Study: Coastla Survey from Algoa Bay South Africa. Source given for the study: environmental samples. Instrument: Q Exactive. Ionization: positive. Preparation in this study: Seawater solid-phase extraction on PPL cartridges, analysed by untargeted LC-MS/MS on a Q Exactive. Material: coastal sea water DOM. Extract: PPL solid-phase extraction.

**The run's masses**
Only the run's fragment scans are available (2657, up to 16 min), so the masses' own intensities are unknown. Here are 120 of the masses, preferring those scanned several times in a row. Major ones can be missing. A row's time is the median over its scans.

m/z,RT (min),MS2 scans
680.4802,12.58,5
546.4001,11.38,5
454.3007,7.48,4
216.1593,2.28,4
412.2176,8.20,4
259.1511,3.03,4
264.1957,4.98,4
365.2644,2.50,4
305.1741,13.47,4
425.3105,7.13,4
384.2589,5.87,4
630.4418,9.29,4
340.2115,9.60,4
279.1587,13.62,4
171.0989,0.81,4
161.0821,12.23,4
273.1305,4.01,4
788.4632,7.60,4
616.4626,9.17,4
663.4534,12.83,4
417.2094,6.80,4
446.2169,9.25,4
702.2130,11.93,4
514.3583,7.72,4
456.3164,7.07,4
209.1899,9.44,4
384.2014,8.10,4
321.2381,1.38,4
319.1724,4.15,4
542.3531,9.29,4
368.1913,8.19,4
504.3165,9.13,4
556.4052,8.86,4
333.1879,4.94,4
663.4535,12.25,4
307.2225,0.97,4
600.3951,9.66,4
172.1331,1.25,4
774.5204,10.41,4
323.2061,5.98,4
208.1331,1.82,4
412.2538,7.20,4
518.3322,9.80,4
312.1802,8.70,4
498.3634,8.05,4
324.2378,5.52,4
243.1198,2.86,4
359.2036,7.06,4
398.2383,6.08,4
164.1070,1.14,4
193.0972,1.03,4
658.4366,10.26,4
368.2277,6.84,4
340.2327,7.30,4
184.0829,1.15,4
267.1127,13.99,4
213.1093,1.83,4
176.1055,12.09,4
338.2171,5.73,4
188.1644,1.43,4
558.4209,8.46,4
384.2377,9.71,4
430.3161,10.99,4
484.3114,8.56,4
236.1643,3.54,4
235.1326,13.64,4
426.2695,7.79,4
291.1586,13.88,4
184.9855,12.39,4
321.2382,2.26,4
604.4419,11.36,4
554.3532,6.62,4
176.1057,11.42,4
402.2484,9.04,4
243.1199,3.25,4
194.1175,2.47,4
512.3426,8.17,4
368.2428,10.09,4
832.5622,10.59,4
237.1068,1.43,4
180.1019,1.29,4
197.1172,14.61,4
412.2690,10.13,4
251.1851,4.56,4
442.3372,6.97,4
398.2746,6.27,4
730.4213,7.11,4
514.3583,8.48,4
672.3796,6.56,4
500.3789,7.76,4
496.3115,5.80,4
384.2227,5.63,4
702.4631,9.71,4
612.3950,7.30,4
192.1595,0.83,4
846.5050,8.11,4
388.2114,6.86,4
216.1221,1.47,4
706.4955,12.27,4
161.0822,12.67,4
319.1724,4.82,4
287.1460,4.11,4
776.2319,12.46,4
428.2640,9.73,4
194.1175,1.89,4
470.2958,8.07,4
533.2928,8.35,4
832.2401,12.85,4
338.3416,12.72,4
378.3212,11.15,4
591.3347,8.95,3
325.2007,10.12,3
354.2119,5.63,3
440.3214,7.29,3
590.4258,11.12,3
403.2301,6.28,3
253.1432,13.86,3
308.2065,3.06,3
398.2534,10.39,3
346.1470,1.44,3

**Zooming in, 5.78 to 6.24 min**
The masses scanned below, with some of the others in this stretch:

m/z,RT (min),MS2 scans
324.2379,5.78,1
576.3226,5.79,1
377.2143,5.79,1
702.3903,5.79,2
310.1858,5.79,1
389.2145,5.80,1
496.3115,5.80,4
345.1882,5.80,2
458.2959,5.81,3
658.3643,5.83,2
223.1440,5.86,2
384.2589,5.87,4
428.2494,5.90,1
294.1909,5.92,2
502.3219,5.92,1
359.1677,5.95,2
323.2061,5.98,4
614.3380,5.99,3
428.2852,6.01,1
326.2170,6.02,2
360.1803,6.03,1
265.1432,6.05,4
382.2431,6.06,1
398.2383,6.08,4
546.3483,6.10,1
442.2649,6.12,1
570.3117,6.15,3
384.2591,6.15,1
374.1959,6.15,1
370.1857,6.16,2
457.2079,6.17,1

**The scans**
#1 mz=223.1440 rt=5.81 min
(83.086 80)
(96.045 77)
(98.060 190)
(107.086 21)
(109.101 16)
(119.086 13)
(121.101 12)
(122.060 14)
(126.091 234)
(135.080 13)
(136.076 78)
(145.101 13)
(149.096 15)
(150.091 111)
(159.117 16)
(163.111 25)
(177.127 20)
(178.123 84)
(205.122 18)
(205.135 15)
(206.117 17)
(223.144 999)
The ion is C12H19N2O2+.
Peak assignments: 83.086 C6H11+ | 96.045 C5H6NO+ | 98.060 C5H8NO+ | 107.086 C8H11+ | 109.101 C8H13+ | 119.086 C9H11+ | 121.101 C9H13+ | 122.060 C7H8NO+ | 126.091 C7H12NO+ | 135.080 C9H11O+ | 136.076 C8H10NO+ | 145.101 C11H13+ | 149.096 C10H13O+ | 150.091 C9H12NO+ | 163.111 C11H15O+ | 178.123 C11H16NO+ | 206.117 C12H16NO2+ | 223.144 C12H19N2O2+ (precursor)

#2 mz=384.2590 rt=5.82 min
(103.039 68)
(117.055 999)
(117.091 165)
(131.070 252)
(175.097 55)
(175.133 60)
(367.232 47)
C17H38NO8+; most likely C17H34O8 as [M+NH4]+. No structure assigned.
Peak assignments: 103.039 C4H7O3+ | 117.055 C5H9O3+ | 117.091 C6H13O2+ | 131.070 C6H11O3+ | 175.097 C8H15O4+ | 175.133 C9H19O3+

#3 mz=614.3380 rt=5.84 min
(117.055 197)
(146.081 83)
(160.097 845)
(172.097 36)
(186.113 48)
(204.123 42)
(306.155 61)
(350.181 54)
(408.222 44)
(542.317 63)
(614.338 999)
Tentative composition C27H52NO14+.
Peak assignments: 117.055 C5H9O3+ | 146.081 C6H12NO3+ | 160.097 C7H14NO3+ | 172.097 C8H14NO3+ | 186.113 C9H16NO3+ | 204.123 C9H18NO4+ | 306.155 C13H24NO7+ | 350.181 C15H28NO8+ | 408.222 C18H34NO9+ | 542.317 C24H48NO12+ | 614.338 C27H52NO14+ (precursor)

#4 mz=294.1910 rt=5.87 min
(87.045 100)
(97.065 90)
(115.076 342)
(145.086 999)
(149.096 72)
C13H28NO6+; most likely C13H24O6 as [M+NH4]+. No structure assigned.
Peak assignments: 87.045 C4H7O2+ | 97.065 C6H9O+ | 115.076 C6H11O2+ | 145.086 C7H13O3+ | 149.096 C10H13O+

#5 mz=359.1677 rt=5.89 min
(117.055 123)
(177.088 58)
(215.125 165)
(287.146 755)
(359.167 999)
C15H28NaO8+; most likely C15H28O8 as [M+Na]+. No structure assigned. Likely class: Carboxylic acids and derivatives.
Peak assignments: 117.055 C5H9O3+ | 177.088 C9H14NaO2+ | 215.125 C9H20NaO4+ | 287.146 C12H24NaO6+ | 359.167 C15H28NaO8+ (precursor)
Structure candidates for C15H28O8 [M+Na]+, most likely first: C=COCCOCCOCCOCCOCCOCCC(=O)O: 0.12 | something else: 0.88

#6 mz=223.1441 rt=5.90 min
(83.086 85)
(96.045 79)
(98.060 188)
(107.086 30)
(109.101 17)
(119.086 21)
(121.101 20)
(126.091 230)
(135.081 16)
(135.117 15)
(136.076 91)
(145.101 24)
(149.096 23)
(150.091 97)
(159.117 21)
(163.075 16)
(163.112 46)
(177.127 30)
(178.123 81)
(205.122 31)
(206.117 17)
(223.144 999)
The ion is C12H19N2O2+.
Peak assignments: 83.086 C6H11+ | 96.045 C5H6NO+ | 98.060 C5H8NO+ | 107.086 C8H11+ | 109.101 C8H13+ | 119.086 C9H11+ | 121.101 C9H13+ | 126.091 C7H12NO+ | 135.081 C9H11O+ | 135.117 C10H15+ | 136.076 C8H10NO+ | 145.101 C11H13+ | 149.096 C10H13O+ | 150.091 C9H12NO+ | 163.075 C10H11O2+ | 163.112 C11H15O+ | 178.123 C11H16NO+ | 206.117 C12H16NO2+ | 223.144 C12H19N2O2+ (precursor)

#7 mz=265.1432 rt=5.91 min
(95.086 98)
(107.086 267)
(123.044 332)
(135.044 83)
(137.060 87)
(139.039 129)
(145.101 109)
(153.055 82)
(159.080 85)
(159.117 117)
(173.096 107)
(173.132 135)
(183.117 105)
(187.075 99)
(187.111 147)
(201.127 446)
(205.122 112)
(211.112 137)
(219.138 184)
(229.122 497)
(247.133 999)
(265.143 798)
The ion is C15H21O4+.
Peak assignments: 95.086 C7H11+ | 107.086 C8H11+ | 123.044 C7H7O2+ | 135.044 C8H7O2+ | 137.060 C8H9O2+ | 139.039 C7H7O3+ | 145.101 C11H13+ | 153.055 C8H9O3+ | 159.080 C11H11O+ | 159.117 C12H15+ | 173.096 C12H13O+ | 173.132 C13H17+ | 183.117 C14H15+ | 187.075 C12H11O2+ | 187.111 C13H15O+ | 201.127 C14H17O+ | 205.122 C13H17O2+ | 211.112 C15H15O+ | 219.138 C14H19O2+ | 229.122 C15H17O2+ | 247.133 C15H19O3+ | 265.143 C15H21O4+ (precursor)

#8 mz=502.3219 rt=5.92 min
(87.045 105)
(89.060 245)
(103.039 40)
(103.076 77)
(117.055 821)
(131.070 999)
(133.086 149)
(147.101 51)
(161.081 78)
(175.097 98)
C22H48NO11+; most likely C22H44O11 as [M+NH4]+. No structure assigned.
Peak assignments: 87.045 C4H7O2+ | 89.060 C4H9O2+ | 103.039 C4H7O3+ | 103.076 C5H11O2+ | 117.055 C5H9O3+ | 131.070 C6H11O3+ | 133.086 C6H13O3+ | 147.101 C7H15O3+ | 161.081 C7H13O4+ | 175.097 C8H15O4+
Structure candidates for C22H44O11 [M+NH4]+, most likely first: COC(=O)COCCOCCOCCOCCOCCOCCOCCOCCOC(C)C: 0.23 | CCOCCOCCOCCOCCOCCOCCOCCOCCOCCC(=O)OC: 0.18 | CCOC(=O)CCOCCOCCOCCOCCOCCOCCOCCOCCOC: 0.09 | something else: 0.50

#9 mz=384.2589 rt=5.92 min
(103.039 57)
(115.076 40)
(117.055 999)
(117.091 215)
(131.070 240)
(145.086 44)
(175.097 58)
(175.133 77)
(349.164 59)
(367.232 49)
C17H38NO8+; most likely C17H34O8 as [M+NH4]+. No structure assigned.
Peak assignments: 103.039 C4H7O3+ | 115.076 C6H11O2+ | 117.055 C5H9O3+ | 117.091 C6H13O2+ | 131.070 C6H11O3+ | 145.086 C7H13O3+ | 175.097 C8H15O4+ | 175.133 C9H19O3+

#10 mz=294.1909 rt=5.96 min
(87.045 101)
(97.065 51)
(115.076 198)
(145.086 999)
C13H28NO6+; most likely C13H24O6 as [M+NH4]+. No structure assigned.
Peak assignments: 87.045 C4H7O2+ | 97.065 C6H9O+ | 115.076 C6H11O2+ | 145.086 C7H13O3+

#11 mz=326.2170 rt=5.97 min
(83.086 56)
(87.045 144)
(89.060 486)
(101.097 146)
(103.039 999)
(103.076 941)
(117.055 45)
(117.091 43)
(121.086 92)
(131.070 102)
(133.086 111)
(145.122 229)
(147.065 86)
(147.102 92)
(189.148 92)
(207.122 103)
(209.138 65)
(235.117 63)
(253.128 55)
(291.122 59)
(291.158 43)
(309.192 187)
C14H32NO7+; most likely C14H28O7 as [M+NH4]+. No structure assigned.
Peak assignments: 83.086 C6H11+ | 87.045 C4H7O2+ | 89.060 C4H9O2+ | 101.097 C6H13O+ | 103.039 C4H7O3+ | 103.076 C5H11O2+ | 117.055 C5H9O3+ | 117.091 C6H13O2+ | 121.086 C5H13O3+ | 131.070 C6H11O3+ | 133.086 C6H13O3+ | 145.122 C8H17O2+ | 147.065 C6H11O4+ | 147.102 C7H15O3+ | 189.148 C10H21O3+ | 207.122 C9H19O5+ | 209.138 C9H21O5+ | 253.128 C10H21O7+
Structure candidates for C14H28O7 [M+NH4]+, most likely first: 2-[2-[2-[2-(2-butoxyethoxy)ethoxy]ethoxy]ethoxy]acetic acid, CCCCOCCOCCOCCOCCOCC(=O)O: 0.46 | something else: 0.54

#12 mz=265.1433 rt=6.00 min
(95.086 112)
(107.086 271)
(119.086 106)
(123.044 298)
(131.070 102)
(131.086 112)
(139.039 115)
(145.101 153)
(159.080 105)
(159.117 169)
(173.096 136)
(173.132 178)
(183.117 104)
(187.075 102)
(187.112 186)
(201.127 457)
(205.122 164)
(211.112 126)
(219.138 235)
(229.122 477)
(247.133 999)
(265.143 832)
The ion is C15H21O4+.
Peak assignments: 95.086 C7H11+ | 107.086 C8H11+ | 119.086 C9H11+ | 123.044 C7H7O2+ | 131.070 C6H11O3+ | 131.086 C10H11+ | 139.039 C7H7O3+ | 145.101 C11H13+ | 159.080 C11H11O+ | 159.117 C12H15+ | 173.096 C12H13O+ | 173.132 C13H17+ | 183.117 C14H15+ | 187.075 C12H11O2+ | 187.112 C13H15O+ | 201.127 C14H17O+ | 205.122 C13H17O2+ | 211.112 C15H15O+ | 219.138 C14H19O2+ | 229.122 C15H17O2+ | 247.133 C15H19O3+ | 265.143 C15H21O4+ (precursor)

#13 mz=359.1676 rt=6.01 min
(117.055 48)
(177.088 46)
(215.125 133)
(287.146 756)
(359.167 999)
C15H28NaO8+; most likely C15H28O8 as [M+Na]+. No structure assigned.
Peak assignments: 117.055 C5H9O3+ | 177.088 C9H14NaO2+ | 215.125 C9H20NaO4+ | 287.146 C12H24NaO6+ | 359.167 C15H28NaO8+ (precursor)
Structure candidates for C15H28O8 [M+Na]+, most likely first: C=COCCOCCOCCOCCOCCOCCC(=O)O: 0.12 | something else: 0.88

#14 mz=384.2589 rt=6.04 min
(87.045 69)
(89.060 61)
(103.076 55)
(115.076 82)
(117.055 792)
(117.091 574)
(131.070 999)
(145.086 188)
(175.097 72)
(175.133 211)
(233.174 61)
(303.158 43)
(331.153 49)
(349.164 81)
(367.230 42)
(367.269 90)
C17H38NO8+; most likely C17H34O8 as [M+NH4]+. No structure assigned.
Peak assignments: 87.045 C4H7O2+ | 89.060 C4H9O2+ | 103.076 C5H11O2+ | 115.076 C6H11O2+ | 117.055 C5H9O3+ | 117.091 C6H13O2+ | 131.070 C6H11O3+ | 145.086 C7H13O3+ | 175.097 C8H15O4+ | 175.133 C9H19O3+ | 233.174 C12H25O4+

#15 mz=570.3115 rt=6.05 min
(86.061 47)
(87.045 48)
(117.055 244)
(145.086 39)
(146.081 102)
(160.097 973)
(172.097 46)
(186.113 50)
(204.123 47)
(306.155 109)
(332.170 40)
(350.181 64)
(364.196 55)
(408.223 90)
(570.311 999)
Formula only (level 4): ion C25H48NO13+; adduct uncertain.
Peak assignments: 86.061 C4H8NO+ | 87.045 C4H7O2+ | 117.055 C5H9O3+ | 145.086 C7H13O3+ | 146.081 C6H12NO3+ | 160.097 C7H14NO3+ | 172.097 C8H14NO3+ | 186.113 C9H16NO3+ | 204.123 C9H18NO4+ | 306.155 C13H24NO7+ | 332.170 C15H26NO7+ | 350.181 C15H28NO8+ | 364.196 C16H30NO8+ | 408.223 C18H34NO9+ | 570.311 C25H48NO13+ (precursor)

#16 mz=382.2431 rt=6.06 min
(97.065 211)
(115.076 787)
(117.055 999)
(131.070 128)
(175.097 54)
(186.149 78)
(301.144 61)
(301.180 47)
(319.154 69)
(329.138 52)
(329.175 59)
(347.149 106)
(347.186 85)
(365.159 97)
C17H36NO8+; most likely C17H32O8 as [M+NH4]+. No structure assigned.
Peak assignments: 97.065 C6H9O+ | 115.076 C6H11O2+ | 117.055 C5H9O3+ | 131.070 C6H11O3+ | 175.097 C8H15O4+ | 186.149 C10H20NO2+

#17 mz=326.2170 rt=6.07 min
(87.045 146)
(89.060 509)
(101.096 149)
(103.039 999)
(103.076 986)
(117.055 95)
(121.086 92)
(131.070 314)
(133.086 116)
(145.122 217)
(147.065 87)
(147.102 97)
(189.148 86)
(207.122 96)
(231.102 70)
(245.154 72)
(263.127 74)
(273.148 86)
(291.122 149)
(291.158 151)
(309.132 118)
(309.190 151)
C14H32NO7+; most likely C14H28O7 as [M+NH4]+. No structure assigned.
Peak assignments: 87.045 C4H7O2+ | 89.060 C4H9O2+ | 101.096 C6H13O+ | 103.039 C4H7O3+ | 103.076 C5H11O2+ | 117.055 C5H9O3+ | 121.086 C5H13O3+ | 131.070 C6H11O3+ | 133.086 C6H13O3+ | 145.122 C8H17O2+ | 147.065 C6H11O4+ | 147.102 C7H15O3+ | 189.148 C10H21O3+ | 207.122 C9H19O5+ | 309.190 C14H29O7+
Structure candidates for C14H28O7 [M+NH4]+, most likely first: 2-[2-[2-[2-(2-butoxyethoxy)ethoxy]ethoxy]ethoxy]acetic acid, CCCCOCCOCCOCCOCCOCC(=O)O: 0.46 | something else: 0.54

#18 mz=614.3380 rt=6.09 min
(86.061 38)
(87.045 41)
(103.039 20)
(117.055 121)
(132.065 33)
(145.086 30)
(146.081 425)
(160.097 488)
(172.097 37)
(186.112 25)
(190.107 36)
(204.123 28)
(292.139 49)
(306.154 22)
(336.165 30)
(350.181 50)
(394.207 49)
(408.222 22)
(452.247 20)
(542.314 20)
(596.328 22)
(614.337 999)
Formula C27H51NO14 ([M+H]+), rings plus double bonds: 3. No structure assigned.
Peak assignments: 86.061 C4H8NO+ | 87.045 C4H7O2+ | 103.039 C4H7O3+ | 117.055 C5H9O3+ | 132.065 C5H10NO3+ | 145.086 C7H13O3+ | 146.081 C6H12NO3+ | 160.097 C7H14NO3+ | 172.097 C8H14NO3+ | 186.112 C9H16NO3+ | 190.107 C8H16NO4+ | 204.123 C9H18NO4+ | 292.139 C12H22NO7+ | 336.165 C14H26NO8+ | 350.181 C15H28NO8+ | 394.207 C17H32NO9+ | 596.328 C27H50NO13+ | 614.337 C27H52NO14+ (precursor)

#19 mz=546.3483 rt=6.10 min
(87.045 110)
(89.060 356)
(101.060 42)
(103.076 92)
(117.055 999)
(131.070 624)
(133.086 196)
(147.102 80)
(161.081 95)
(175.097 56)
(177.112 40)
C24H52NO12+; most likely C24H48O12 as [M+NH4]+. No structure assigned.
Peak assignments: 87.045 C4H7O2+ | 89.060 C4H9O2+ | 101.060 C5H9O2+ | 103.076 C5H11O2+ | 117.055 C5H9O3+ | 131.070 C6H11O3+ | 133.086 C6H13O3+ | 147.102 C7H15O3+ | 161.081 C7H13O4+ | 175.097 C8H15O4+ | 177.112 C8H17O4+
Structure candidates for C24H48O12 [M+NH4]+, most likely first: COC(=O)COCCOCCOCCOCCOCCOCCOCCOCCOCCOC(C)C: 0.14 | CCOC(=O)CCOCCOCCOCCOCCOCCOCCOCCOCCOCCOC: 0.13 | CCOCCOCCOCCOCCOCCOCCOCCOCCOCCOCCC(=O)OC: 0.08 | something else: 0.65

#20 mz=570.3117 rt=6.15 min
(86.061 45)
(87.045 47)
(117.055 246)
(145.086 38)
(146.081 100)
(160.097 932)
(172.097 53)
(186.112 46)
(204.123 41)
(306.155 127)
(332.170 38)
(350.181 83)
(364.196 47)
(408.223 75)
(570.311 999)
The ion is best explained as C25H48NO13+.
Peak assignments: 86.061 C4H8NO+ | 87.045 C4H7O2+ | 117.055 C5H9O3+ | 145.086 C7H13O3+ | 146.081 C6H12NO3+ | 160.097 C7H14NO3+ | 172.097 C8H14NO3+ | 186.112 C9H16NO3+ | 204.123 C9H18NO4+ | 306.155 C13H24NO7+ | 332.170 C15H26NO7+ | 350.181 C15H28NO8+ | 364.196 C16H30NO8+ | 408.223 C18H34NO9+ | 570.311 C25H48NO13+ (precursor)

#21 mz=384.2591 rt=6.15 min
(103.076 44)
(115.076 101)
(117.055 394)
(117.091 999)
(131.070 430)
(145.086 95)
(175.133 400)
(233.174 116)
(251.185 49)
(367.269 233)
C17H38NO8+; most likely C17H34O8 as [M+NH4]+. No structure assigned.
Peak assignments: 103.076 C5H11O2+ | 115.076 C6H11O2+ | 117.055 C5H9O3+ | 117.091 C6H13O2+ | 131.070 C6H11O3+ | 145.086 C7H13O3+ | 175.133 C9H19O3+ | 233.174 C12H25O4+ | 251.185 C12H27O5+

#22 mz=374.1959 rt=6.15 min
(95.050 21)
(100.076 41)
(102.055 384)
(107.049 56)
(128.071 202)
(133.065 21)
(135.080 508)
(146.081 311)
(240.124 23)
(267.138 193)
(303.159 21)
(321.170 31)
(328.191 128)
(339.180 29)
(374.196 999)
C21H28NO5+; most likely C21H27NO5 as [M+H]+. No structure assigned.
Peak assignments: 95.050 C6H7O+ | 100.076 C5H10NO+ | 102.055 C4H8NO2+ | 107.049 C7H7O+ | 128.071 C6H10NO2+ | 133.065 C9H9O+ | 135.080 C9H11O+ | 146.081 C6H12NO3+ | 240.124 C12H18NO4+ | 267.138 C18H19O2+ | 303.159 C18H23O4+ | 321.170 C18H25O5+ | 328.191 C20H26NO3+ | 374.196 C21H28NO5+ (precursor)
Structure candidates for C21H27NO5 [M+H]+, most likely first: CC(NCC(O)COc1ccc(C(C)(C)c2ccc(O)cc2)cc1)C(=O)O (in silico): 0.13 | something else: 0.87

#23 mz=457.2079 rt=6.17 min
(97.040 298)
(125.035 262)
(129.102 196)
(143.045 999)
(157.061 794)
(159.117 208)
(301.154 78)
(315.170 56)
Formula candidates: C23H29N4O6+ 0.76. Top candidate: [M+H]+ of C23H28N4O6. Assuming C23H29N4O6+: assigned product ions: 315.170 C18H23N2O3+, 301.154 C17H21N2O3+, 159.117 C12H15+, 157.061 C6H9N2O3+, 143.045 C5H7N2O3+, 129.102 C6H13N2O+, 125.035 C5H5N2O2+, 97.040 C4H5N2O+.

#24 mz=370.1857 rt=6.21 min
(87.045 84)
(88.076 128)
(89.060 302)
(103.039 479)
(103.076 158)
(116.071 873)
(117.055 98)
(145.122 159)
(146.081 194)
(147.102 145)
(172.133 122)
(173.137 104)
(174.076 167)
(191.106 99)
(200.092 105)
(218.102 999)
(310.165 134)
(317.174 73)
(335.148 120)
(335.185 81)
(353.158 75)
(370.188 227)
The ion is C18H28NO7+.
Peak assignments: 87.045 C4H7O2+ | 88.076 C4H10NO+ | 89.060 C4H9O2+ | 103.039 C4H7O3+ | 103.076 C5H11O2+ | 116.071 C5H10NO2+ | 117.055 C5H9O3+ | 145.122 C8H17O2+ | 146.081 C6H12NO3+ | 147.102 C7H15O3+ | 172.133 C9H18NO2+ | 174.076 C7H12NO4+ | 191.106 C12H15O2+ | 200.092 C9H14NO4+ | 218.102 C9H16NO5+ | 310.165 C16H24NO5+ | 370.188 C18H28NO7+ (precursor)

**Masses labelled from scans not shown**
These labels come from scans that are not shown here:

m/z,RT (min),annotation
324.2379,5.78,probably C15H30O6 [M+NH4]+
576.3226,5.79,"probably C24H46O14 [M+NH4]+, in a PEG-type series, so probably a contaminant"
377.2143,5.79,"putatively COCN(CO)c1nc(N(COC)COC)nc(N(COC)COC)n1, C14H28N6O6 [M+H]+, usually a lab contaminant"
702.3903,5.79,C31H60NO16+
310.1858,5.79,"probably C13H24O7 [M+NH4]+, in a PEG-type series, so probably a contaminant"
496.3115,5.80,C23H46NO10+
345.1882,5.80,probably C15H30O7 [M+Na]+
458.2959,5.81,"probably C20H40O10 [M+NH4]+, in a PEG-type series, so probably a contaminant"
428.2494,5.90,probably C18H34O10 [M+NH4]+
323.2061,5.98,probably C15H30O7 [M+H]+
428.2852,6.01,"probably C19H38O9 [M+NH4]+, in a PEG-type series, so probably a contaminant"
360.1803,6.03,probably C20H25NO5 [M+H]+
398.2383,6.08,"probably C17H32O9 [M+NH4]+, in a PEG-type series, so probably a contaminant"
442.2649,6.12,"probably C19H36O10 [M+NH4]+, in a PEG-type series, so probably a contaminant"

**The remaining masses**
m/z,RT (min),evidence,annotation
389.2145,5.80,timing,"probably [M+Na]+ of the molecule that gives 384.2589 (C17H34O8), in a PEG-type series, so probably a contaminant"
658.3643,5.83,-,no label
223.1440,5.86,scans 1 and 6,C12H19N2O2+
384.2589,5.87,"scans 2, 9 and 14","probably C17H34O8 [M+NH4]+, in a PEG-type series, so probably a contaminant"
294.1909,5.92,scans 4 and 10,probably C13H24O6 [M+NH4]+
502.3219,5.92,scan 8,"probably C22H44O11 [M+NH4]+, in a PEG-type series, so probably a contaminant"
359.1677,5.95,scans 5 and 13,probably C15H28O8 [M+Na]+
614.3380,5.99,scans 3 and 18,probably C27H51NO14 [M+H]+
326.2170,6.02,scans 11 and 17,"probably C14H28O7 [M+NH4]+, in a PEG-type series, so probably a contaminant"
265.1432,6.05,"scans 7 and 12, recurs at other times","C15H21O4+ (perhaps background, or a peak's tail)"
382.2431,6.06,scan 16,probably C17H32O8 [M+NH4]+
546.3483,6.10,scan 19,"probably C24H48O12 [M+NH4]+, in a PEG-type series, so probably a contaminant"
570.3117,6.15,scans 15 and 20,C25H48NO13+
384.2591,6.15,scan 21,"probably C17H34O8 [M+NH4]+, in a PEG-type series, so probably a contaminant"
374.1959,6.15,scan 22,probably C21H27NO5 [M+H]+
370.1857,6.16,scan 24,C18H28NO7+
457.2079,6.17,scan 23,no label

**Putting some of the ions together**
- At 5.87 min, 2 masses probably come from one molecule, C17H34O8, in a PEG-type series, so probably a contaminant: 384.2589 [M+NH4]+ and 389.2145 [M+Na]+.